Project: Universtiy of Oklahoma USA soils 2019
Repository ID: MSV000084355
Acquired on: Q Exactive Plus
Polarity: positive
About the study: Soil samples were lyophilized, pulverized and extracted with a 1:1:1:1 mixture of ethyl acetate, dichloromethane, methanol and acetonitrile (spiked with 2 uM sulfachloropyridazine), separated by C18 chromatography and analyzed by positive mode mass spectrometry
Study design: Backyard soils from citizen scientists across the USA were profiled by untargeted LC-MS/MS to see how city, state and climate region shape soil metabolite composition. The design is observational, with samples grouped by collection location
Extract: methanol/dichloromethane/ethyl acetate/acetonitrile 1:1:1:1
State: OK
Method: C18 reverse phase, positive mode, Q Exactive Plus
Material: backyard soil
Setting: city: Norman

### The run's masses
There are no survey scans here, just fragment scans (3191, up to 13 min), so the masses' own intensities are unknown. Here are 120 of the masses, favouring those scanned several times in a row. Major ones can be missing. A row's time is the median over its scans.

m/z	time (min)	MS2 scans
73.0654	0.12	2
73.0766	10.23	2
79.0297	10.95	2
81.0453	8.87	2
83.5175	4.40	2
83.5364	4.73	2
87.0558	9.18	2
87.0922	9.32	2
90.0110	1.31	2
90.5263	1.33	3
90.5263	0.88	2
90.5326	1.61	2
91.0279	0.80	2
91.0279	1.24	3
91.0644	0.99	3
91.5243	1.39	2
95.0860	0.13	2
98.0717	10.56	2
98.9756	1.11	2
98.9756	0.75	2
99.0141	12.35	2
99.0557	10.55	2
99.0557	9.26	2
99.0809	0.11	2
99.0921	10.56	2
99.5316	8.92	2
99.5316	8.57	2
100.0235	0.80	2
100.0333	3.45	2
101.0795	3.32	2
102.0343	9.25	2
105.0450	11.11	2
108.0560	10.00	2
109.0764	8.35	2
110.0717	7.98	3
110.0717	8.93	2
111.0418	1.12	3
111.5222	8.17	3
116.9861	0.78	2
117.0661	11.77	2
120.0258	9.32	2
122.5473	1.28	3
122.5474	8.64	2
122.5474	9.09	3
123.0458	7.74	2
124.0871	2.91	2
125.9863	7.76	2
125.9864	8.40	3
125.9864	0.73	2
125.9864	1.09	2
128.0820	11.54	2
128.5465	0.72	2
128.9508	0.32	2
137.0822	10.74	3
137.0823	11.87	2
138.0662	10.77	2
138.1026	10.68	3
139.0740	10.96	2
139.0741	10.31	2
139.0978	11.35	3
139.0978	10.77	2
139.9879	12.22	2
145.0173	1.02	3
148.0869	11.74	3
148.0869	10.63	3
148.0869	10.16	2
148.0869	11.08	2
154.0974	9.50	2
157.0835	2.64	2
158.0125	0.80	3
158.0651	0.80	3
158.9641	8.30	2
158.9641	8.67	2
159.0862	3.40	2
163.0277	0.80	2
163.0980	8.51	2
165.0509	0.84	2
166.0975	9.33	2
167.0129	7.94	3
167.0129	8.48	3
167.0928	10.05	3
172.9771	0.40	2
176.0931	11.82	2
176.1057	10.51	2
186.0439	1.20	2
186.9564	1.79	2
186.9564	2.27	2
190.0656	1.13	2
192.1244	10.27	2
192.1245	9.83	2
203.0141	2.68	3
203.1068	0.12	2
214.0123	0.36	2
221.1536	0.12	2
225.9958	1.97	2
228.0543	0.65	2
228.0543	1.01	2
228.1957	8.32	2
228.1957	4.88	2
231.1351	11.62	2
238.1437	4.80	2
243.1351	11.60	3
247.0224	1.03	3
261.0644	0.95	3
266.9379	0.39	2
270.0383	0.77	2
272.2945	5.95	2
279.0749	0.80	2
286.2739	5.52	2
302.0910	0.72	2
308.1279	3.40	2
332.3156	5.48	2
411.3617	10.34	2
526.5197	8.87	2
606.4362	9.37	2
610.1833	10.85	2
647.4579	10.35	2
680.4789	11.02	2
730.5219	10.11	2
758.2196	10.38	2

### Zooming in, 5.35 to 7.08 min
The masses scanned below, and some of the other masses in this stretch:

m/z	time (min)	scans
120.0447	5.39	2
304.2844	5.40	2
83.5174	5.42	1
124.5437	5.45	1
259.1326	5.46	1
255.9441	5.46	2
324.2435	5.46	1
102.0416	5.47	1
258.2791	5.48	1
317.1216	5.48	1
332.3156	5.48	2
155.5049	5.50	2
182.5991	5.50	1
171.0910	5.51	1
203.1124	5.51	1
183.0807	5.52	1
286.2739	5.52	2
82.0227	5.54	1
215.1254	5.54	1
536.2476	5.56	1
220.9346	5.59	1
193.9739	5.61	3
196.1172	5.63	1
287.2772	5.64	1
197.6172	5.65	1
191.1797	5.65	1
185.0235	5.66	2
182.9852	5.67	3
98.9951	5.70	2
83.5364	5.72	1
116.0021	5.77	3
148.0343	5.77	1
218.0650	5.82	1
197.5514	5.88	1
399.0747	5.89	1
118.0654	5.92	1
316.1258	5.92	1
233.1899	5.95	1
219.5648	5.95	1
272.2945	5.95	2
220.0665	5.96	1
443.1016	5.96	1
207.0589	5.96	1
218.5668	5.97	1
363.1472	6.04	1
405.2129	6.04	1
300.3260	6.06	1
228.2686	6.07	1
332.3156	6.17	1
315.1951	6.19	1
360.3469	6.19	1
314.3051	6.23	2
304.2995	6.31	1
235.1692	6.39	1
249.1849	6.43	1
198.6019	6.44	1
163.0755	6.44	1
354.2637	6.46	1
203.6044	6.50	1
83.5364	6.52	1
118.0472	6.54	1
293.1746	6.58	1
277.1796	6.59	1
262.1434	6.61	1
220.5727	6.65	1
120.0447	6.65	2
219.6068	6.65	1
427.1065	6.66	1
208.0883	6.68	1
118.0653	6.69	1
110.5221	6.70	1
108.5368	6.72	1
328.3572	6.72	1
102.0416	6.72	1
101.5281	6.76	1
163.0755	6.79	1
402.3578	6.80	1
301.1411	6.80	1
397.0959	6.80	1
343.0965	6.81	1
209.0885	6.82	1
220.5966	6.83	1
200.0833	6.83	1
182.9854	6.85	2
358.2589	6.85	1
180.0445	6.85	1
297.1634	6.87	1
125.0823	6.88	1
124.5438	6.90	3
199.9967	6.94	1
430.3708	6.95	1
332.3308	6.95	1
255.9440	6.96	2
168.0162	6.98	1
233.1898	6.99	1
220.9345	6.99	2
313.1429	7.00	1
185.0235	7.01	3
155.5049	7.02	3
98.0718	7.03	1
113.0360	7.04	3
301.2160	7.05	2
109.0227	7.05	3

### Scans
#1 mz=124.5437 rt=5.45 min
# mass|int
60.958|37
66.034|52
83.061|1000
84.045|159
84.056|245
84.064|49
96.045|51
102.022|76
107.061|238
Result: No confident match or formula.

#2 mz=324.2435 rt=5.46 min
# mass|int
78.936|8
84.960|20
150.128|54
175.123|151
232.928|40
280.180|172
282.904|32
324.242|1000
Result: Tentatively 4-[4-(diethylamino)benzenecarboximidoyl]-N,N-diethylaniline, CCN(CC)c1ccc(C(=N)c2ccc(N(CC)CC)cc2)cc1 (C21H29N3, [M+H]+). Confidence 0.70.
Fragment ions: 150.128 = C10H16N+ (loss of C11H14N2); 175.123 = C11H15N2+ (loss of C10H15N); 280.180 = C18H22N3+ (loss of C3H8); 324.242 = C21H30N3+ precursor
Candidates for C21H29N3 [M+H]+, with the chance of each: 70% 4-[4-(diethylamino)benzenecarboximidoyl]-N,N-diethylaniline, CCN(CC)c1ccc(C(=N)c2ccc(N(CC)CC)cc2)cc1; 3% 4-[[4-(diethylamino)phenyl]iminomethyl]-N,N-diethylaniline, CCN(CC)c1ccc(C=Nc2ccc(N(CC)CC)cc2)cc1; 27% something else

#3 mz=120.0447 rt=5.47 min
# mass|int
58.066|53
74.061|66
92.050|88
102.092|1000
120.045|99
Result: Tentative composition C7H6NO+. The call may need more than this one scan.

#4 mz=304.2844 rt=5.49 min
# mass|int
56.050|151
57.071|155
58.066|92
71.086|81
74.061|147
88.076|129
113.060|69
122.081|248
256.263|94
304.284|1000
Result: Ion C17H38NO3+, likely [M+H]+ of C17H37NO3; structure open. Confidence 0.83.
Fragment ions: 56.050 = C3H6N+; 57.071 = C4H9+; 58.066 = C3H8N+; 71.086 = C5H11+; 74.061 = C3H8NO+; 88.076 = C4H10NO+; 113.060 = C6H9O2+; 122.081 = C4H12NO3+ (loss of C13H26); 256.263 = C16H34NO+ (loss of CH4O2); 304.284 = C17H38NO3+ precursor
Candidates for C17H37NO3 [M+H]+, with the chance of each: 49% N,N-bis(2-hydroxyethyl)tridecan-1-amine oxide, CCCCCCCCCCCCC[N+]([O-])(CCO)CCO; 51% something else

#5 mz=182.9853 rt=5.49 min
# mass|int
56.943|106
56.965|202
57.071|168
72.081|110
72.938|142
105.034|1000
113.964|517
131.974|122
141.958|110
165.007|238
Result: Likely inorganic or metal-containing ion. Confidence 0.80.

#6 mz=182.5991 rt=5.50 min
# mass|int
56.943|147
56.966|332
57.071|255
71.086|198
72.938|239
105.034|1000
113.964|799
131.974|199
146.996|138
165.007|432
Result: Not annotated.

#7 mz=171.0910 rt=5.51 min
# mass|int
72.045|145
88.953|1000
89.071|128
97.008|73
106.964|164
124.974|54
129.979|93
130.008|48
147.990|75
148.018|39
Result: Unknown.

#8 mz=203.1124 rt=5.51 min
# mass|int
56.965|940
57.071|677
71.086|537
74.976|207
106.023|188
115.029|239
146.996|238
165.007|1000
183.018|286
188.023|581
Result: By mass alone: 71.086 C5H11+, 57.071 C4H9+.

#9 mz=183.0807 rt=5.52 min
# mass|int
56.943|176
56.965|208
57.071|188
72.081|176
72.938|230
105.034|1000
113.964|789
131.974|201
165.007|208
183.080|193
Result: [M+H]+ of C13H10O, probably Benzophenone, O=C(c1ccccc1)c1ccccc1. Much of the strong signal is not assigned to this ion.

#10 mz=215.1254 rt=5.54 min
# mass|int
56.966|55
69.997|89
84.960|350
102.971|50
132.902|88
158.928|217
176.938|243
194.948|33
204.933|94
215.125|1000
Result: Likely inorganic or metal-containing ion. Confidence 0.80.

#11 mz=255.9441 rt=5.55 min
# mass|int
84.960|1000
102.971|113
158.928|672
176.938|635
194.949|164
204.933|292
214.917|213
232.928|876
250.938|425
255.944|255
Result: Likely inorganic or metal-containing ion. Confidence 0.80.

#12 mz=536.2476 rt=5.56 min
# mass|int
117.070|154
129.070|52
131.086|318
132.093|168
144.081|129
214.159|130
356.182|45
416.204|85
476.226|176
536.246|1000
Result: Mass differences fit C2H4O2 to 476.226. By mass alone: 144.081 C10H10N+, 131.086 C10H11+, 129.070 C10H9+, 117.070 C9H9+. Formula candidates: C25H39NNaO10+ 0.39.

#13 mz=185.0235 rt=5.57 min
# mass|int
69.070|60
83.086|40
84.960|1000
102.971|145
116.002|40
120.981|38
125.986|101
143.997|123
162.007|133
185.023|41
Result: Likely calcium adduct ion: CaC5H9N2O3+. Confidence 0.93.

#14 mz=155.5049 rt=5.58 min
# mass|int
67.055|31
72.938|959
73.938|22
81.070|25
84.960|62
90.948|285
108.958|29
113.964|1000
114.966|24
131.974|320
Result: Likely inorganic or metal-containing ion. Confidence 0.80.

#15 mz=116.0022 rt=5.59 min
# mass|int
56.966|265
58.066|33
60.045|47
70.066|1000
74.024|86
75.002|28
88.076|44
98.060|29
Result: Unassigned.

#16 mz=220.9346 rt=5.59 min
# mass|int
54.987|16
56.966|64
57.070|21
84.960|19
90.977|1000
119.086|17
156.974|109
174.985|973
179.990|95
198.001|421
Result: Likely inorganic or metal-containing ion. Confidence 0.80.

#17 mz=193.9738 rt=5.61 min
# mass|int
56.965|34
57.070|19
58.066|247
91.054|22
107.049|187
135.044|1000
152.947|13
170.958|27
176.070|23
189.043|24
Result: Unknown.

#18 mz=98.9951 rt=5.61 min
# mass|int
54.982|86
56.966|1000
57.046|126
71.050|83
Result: Likely inorganic or metal-containing ion. This scan alone may not settle the call. Confidence 0.78.

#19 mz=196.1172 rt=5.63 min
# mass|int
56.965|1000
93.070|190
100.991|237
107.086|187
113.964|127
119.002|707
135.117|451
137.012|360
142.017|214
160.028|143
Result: By mass alone: 135.117 C10H15+, 107.086 C8H11+, 93.070 C7H9+.

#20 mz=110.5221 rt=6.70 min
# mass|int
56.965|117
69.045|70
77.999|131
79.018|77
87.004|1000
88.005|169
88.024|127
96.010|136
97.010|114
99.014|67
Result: No confident match or formula.

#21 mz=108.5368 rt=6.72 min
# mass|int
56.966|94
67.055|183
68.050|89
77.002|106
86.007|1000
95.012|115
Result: Not annotated.

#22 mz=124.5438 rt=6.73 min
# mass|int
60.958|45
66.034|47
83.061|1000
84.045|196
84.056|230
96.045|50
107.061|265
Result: Unassigned.

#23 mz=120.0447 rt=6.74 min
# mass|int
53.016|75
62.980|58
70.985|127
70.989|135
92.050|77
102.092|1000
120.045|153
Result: By mass alone: 92.050 C6H6N+.

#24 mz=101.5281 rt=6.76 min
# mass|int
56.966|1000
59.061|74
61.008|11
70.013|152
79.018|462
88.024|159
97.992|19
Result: Unassigned.

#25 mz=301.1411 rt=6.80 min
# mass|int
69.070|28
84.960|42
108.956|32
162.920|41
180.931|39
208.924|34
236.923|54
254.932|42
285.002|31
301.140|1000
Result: Tentative composition C16H22NaO4+. This scan alone may not settle the call.

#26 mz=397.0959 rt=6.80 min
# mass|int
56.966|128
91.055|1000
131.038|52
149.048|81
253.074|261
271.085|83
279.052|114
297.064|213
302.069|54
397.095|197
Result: By mass alone: 91.055 C7H7+. Often a marker: 91.055 (benzyl or tropylium); isomers are possible. Formula candidates: C20H18N2O5P+ 0.14.

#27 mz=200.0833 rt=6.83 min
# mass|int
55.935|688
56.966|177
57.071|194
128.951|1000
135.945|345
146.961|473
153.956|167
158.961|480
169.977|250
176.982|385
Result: Likely inorganic or metal-containing ion. Confidence 0.80.

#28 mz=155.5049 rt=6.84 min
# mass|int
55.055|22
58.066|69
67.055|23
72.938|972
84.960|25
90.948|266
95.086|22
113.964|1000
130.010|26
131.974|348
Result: Likely inorganic or metal-containing ion. Confidence 0.80.

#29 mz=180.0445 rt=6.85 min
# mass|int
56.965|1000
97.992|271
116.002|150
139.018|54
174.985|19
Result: Likely calcium adduct ion: CaC6H10N3O+. Confidence 0.90.

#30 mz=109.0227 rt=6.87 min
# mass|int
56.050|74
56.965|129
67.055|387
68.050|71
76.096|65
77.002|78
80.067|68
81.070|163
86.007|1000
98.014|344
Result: Unknown.

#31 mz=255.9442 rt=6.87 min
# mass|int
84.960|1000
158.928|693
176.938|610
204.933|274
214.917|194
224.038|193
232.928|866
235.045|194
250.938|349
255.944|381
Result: Likely inorganic or metal-containing ion. Confidence 0.80.

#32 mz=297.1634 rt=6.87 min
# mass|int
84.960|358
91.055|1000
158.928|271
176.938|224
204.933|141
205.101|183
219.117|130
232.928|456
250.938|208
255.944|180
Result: The ion is C23H21+. This scan alone may not settle the call. Much of the strong signal is not assigned to this ion.

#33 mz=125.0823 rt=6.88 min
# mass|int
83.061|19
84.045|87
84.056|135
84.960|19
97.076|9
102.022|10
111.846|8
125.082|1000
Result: By mass alone: 97.076 C5H9N2+, 84.045 C4H6NO+, 83.061 C4H7N2+. Often a marker: 84.045 (glutamate or glutamine fragment); isomers are possible.

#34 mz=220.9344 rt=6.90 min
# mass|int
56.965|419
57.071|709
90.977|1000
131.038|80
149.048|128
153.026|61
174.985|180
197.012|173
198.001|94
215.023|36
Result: Likely inorganic or metal-containing ion. This scan alone may not settle the call. Confidence 0.78.

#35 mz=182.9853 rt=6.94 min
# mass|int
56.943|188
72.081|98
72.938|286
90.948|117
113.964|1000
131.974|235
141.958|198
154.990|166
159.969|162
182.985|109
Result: Likely inorganic or metal-containing ion. Confidence 0.80.

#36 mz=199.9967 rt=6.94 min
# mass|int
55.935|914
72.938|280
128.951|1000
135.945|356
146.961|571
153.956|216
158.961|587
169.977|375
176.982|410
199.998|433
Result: Likely inorganic or metal-containing ion. Confidence 0.80.

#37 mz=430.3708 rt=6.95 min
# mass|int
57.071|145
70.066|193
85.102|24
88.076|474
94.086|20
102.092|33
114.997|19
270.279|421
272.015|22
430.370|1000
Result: By mass alone: 102.092 C5H12NO+, 88.076 C4H10NO+, 85.102 C6H13+, 70.066 C4H8N+, 57.071 C4H9+. Often a marker: 70.066 (proline immonium); isomers are possible. Formula candidates: C25H52NO2S+ 0.08.

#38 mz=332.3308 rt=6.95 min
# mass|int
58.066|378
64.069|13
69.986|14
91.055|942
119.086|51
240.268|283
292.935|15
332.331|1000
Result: [M]+ of C23H42N; probably Benzyl-dimethyl-tetradecylammonium, CCCCCCCCCCCCCC[N+](C)(C)Cc1ccccc1 or a near isomer. Confidence 0.80. Class: Benzene and substituted derivatives.
Fragment ions: 58.066 = C3H8N+; 91.055 = C7H7+; 119.086 = C9H11+; 240.268 = C16H34N+ (loss of C7H8); 332.331 = C23H42N+ precursor

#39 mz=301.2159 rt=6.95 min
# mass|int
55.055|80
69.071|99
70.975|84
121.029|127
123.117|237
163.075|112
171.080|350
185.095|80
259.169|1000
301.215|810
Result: Tentatively Sugiol, CC(C)c1cc2c(cc1O)C1(C)CCCC(C)(C)C1CC2=O or a related isomer (C20H28O2, [M+H]+). Confidence 0.64. Class: Prenol lipids.
Fragment ions: 55.055 = C4H7+; 69.071 = C5H9+; 121.029 = C7H5O2+ (loss of C13H24); 123.117 = C9H15+ (loss of C11H14O2); 163.075 = C10H11O2+ (loss of C10H18); 171.080 = C12H11O+ (loss of C8H18O); 259.169 = C17H23O2+ (loss of C3H6); 301.215 = C20H29O2+ precursor
Candidates for C20H28O2 [M+H]+, with the chance of each: 23% Sugiol, CC(C)c1cc2c(cc1O)C1(C)CCCC(C)(C)C1CC2=O; 10% CC(C)c1cc2c(cc1O)C(=O)CC1C(C)(C)CCCC21C; 7% CC(C)c1c(O)ccc2c1CC(=O)C1C(C)(C)CCCC21C; 60% something else

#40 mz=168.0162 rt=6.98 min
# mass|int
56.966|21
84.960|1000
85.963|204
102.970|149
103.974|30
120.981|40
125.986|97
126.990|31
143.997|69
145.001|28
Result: Likely inorganic or metal-containing ion. Confidence 0.80.

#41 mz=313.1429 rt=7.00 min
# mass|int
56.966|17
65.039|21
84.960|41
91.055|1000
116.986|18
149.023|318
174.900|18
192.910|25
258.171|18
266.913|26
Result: [M+H]+ of C19H20O4; probably Benzyl butyl phthalate, CCCCOC(=O)c1ccccc1C(=O)OCc1ccccc1 or a near isomer. Confidence 0.85. Class: Benzene and substituted derivatives.
Fragment ions: 91.055 = C7H7+; 149.023 = C8H5O3+ (loss of C11H16O)

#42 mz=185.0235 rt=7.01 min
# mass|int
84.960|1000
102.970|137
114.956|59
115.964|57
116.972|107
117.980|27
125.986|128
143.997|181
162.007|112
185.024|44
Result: Likely calcium adduct ion: CaC5H9N2O3+. Confidence 0.93.

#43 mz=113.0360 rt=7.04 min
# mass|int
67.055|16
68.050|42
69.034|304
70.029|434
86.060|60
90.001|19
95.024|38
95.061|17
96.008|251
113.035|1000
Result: Tentatively Uracil, O=c1cc[nH]c(=O)[nH]1 (C4H4N2O2, [M+H]+). Confidence 0.52.
Fragment ions: 70.029 = C3H4NO+ (loss of HNCO); 95.024 = C4H3N2O+ (loss of H2O); 96.008 = C4H2NO2+ (loss of NH3); 113.035 = C4H5N2O2+ precursor
Candidates for C4H4N2O2 [M+H]+, with the chance of each: 52% Uracil, O=c1cc[nH]c(=O)[nH]1; 48% something else

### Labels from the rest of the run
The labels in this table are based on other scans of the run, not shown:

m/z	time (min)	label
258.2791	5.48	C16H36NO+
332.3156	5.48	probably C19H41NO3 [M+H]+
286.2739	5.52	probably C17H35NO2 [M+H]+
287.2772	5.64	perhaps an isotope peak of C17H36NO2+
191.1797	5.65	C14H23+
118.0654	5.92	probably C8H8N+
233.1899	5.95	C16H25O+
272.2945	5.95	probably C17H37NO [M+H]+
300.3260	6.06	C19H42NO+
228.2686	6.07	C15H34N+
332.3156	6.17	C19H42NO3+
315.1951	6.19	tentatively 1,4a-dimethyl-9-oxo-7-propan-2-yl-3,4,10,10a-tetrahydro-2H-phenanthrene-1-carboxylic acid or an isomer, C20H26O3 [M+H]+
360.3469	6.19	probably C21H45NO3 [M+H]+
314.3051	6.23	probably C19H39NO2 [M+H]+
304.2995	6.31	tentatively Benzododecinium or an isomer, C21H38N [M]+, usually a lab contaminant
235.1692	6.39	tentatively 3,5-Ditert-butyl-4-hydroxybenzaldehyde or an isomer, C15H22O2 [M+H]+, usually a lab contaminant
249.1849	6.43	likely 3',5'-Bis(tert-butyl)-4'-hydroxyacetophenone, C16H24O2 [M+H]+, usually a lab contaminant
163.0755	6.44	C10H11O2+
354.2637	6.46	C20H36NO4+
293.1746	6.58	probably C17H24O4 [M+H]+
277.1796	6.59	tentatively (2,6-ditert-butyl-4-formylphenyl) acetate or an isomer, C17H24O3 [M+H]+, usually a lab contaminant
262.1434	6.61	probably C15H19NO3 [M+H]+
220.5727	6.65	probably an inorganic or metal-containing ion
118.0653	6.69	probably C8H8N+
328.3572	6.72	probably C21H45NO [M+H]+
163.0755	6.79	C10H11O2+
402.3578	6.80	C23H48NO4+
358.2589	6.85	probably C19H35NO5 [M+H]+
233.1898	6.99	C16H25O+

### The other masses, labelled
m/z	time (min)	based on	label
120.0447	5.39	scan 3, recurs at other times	tentatively C7H6NO+ (perhaps background, or a peak's tail)
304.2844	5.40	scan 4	probably C17H37NO3 [M+H]+
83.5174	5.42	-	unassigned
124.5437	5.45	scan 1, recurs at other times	unassigned (perhaps background, or a peak's tail)
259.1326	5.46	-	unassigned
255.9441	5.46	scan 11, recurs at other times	probably an inorganic or metal-containing ion (perhaps background, or a peak's tail)
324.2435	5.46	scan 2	tentatively 4-[4-(diethylamino)benzenecarboximidoyl]-N,N-diethylaniline, C21H29N3 [M+H]+, usually a lab contaminant
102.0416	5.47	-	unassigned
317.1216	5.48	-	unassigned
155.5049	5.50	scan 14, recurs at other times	probably an inorganic or metal-containing ion (perhaps background, or a peak's tail)
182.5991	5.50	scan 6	unassigned
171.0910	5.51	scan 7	unassigned
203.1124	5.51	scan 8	unassigned
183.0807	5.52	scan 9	likely Benzophenone, C13H10O [M+H]+ (the spectrum may be mixed), usually a lab contaminant
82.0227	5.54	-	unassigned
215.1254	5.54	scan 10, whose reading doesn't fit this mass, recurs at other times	unassigned (perhaps background, or a peak's tail)
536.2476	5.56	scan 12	unassigned
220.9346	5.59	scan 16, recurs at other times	probably an inorganic or metal-containing ion (perhaps background, or a peak's tail)
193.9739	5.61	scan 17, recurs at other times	unassigned (perhaps background, or a peak's tail)
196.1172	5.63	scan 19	unassigned
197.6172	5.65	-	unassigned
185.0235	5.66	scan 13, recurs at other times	probably a calcium adduct ion (perhaps background, or a peak's tail)
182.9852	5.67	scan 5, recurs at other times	probably an inorganic or metal-containing ion (perhaps background, or a peak's tail)
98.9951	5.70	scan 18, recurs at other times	probably an inorganic or metal-containing ion (perhaps background, or a peak's tail)
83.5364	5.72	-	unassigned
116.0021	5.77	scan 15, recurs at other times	unassigned (perhaps background, or a peak's tail)
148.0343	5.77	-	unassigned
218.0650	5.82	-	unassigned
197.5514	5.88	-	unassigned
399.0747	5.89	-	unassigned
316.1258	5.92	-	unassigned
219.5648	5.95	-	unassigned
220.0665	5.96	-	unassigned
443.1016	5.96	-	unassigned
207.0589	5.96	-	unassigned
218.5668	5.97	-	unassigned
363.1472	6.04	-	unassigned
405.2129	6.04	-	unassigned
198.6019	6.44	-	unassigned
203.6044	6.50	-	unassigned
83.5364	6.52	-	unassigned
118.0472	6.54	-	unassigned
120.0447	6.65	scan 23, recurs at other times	unassigned (perhaps background, or a peak's tail)
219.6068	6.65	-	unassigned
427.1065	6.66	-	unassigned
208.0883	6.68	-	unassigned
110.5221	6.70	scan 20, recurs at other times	unassigned (perhaps background, or a peak's tail)
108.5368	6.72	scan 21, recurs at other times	unassigned (perhaps background, or a peak's tail)
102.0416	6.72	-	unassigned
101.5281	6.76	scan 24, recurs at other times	unassigned (perhaps background, or a peak's tail)
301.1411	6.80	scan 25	tentatively C16H22NaO4+
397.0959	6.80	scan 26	unassigned
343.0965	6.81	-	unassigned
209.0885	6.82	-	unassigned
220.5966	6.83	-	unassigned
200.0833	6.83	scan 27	probably an inorganic or metal-containing ion
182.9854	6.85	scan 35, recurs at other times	probably an inorganic or metal-containing ion (perhaps background, or a peak's tail)
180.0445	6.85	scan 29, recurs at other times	probably a calcium adduct ion (perhaps background, or a peak's tail)
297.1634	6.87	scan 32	probably C23H21+ (the spectrum may be mixed)
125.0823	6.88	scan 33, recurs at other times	unassigned (perhaps background, or a peak's tail)
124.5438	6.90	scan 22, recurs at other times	unassigned (perhaps background, or a peak's tail)
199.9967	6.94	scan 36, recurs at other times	probably an inorganic or metal-containing ion (perhaps background, or a peak's tail)
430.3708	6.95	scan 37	unassigned
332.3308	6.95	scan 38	likely Benzyl-dimethyl-tetradecylammonium or an isomer, C23H42N [M]+, usually a lab contaminant
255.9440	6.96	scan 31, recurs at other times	probably an inorganic or metal-containing ion (perhaps background, or a peak's tail)
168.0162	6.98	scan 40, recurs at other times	probably an inorganic or metal-containing ion (perhaps background, or a peak's tail)
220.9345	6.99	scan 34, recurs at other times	probably an inorganic or metal-containing ion (perhaps background, or a peak's tail)
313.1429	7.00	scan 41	likely Benzyl butyl phthalate or an isomer, C19H20O4 [M+H]+, usually a lab contaminant
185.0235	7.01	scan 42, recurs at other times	probably a calcium adduct ion (perhaps background, or a peak's tail)
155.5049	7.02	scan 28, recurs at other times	probably an inorganic or metal-containing ion (perhaps background, or a peak's tail)
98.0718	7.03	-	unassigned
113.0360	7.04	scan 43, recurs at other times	tentatively Uracil, C4H4N2O2 [M+H]+ (perhaps background, or a peak's tail)
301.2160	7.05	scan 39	tentatively Sugiol or an isomer, C20H28O2 [M+H]+
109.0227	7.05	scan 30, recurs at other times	unassigned (perhaps background, or a peak's tail)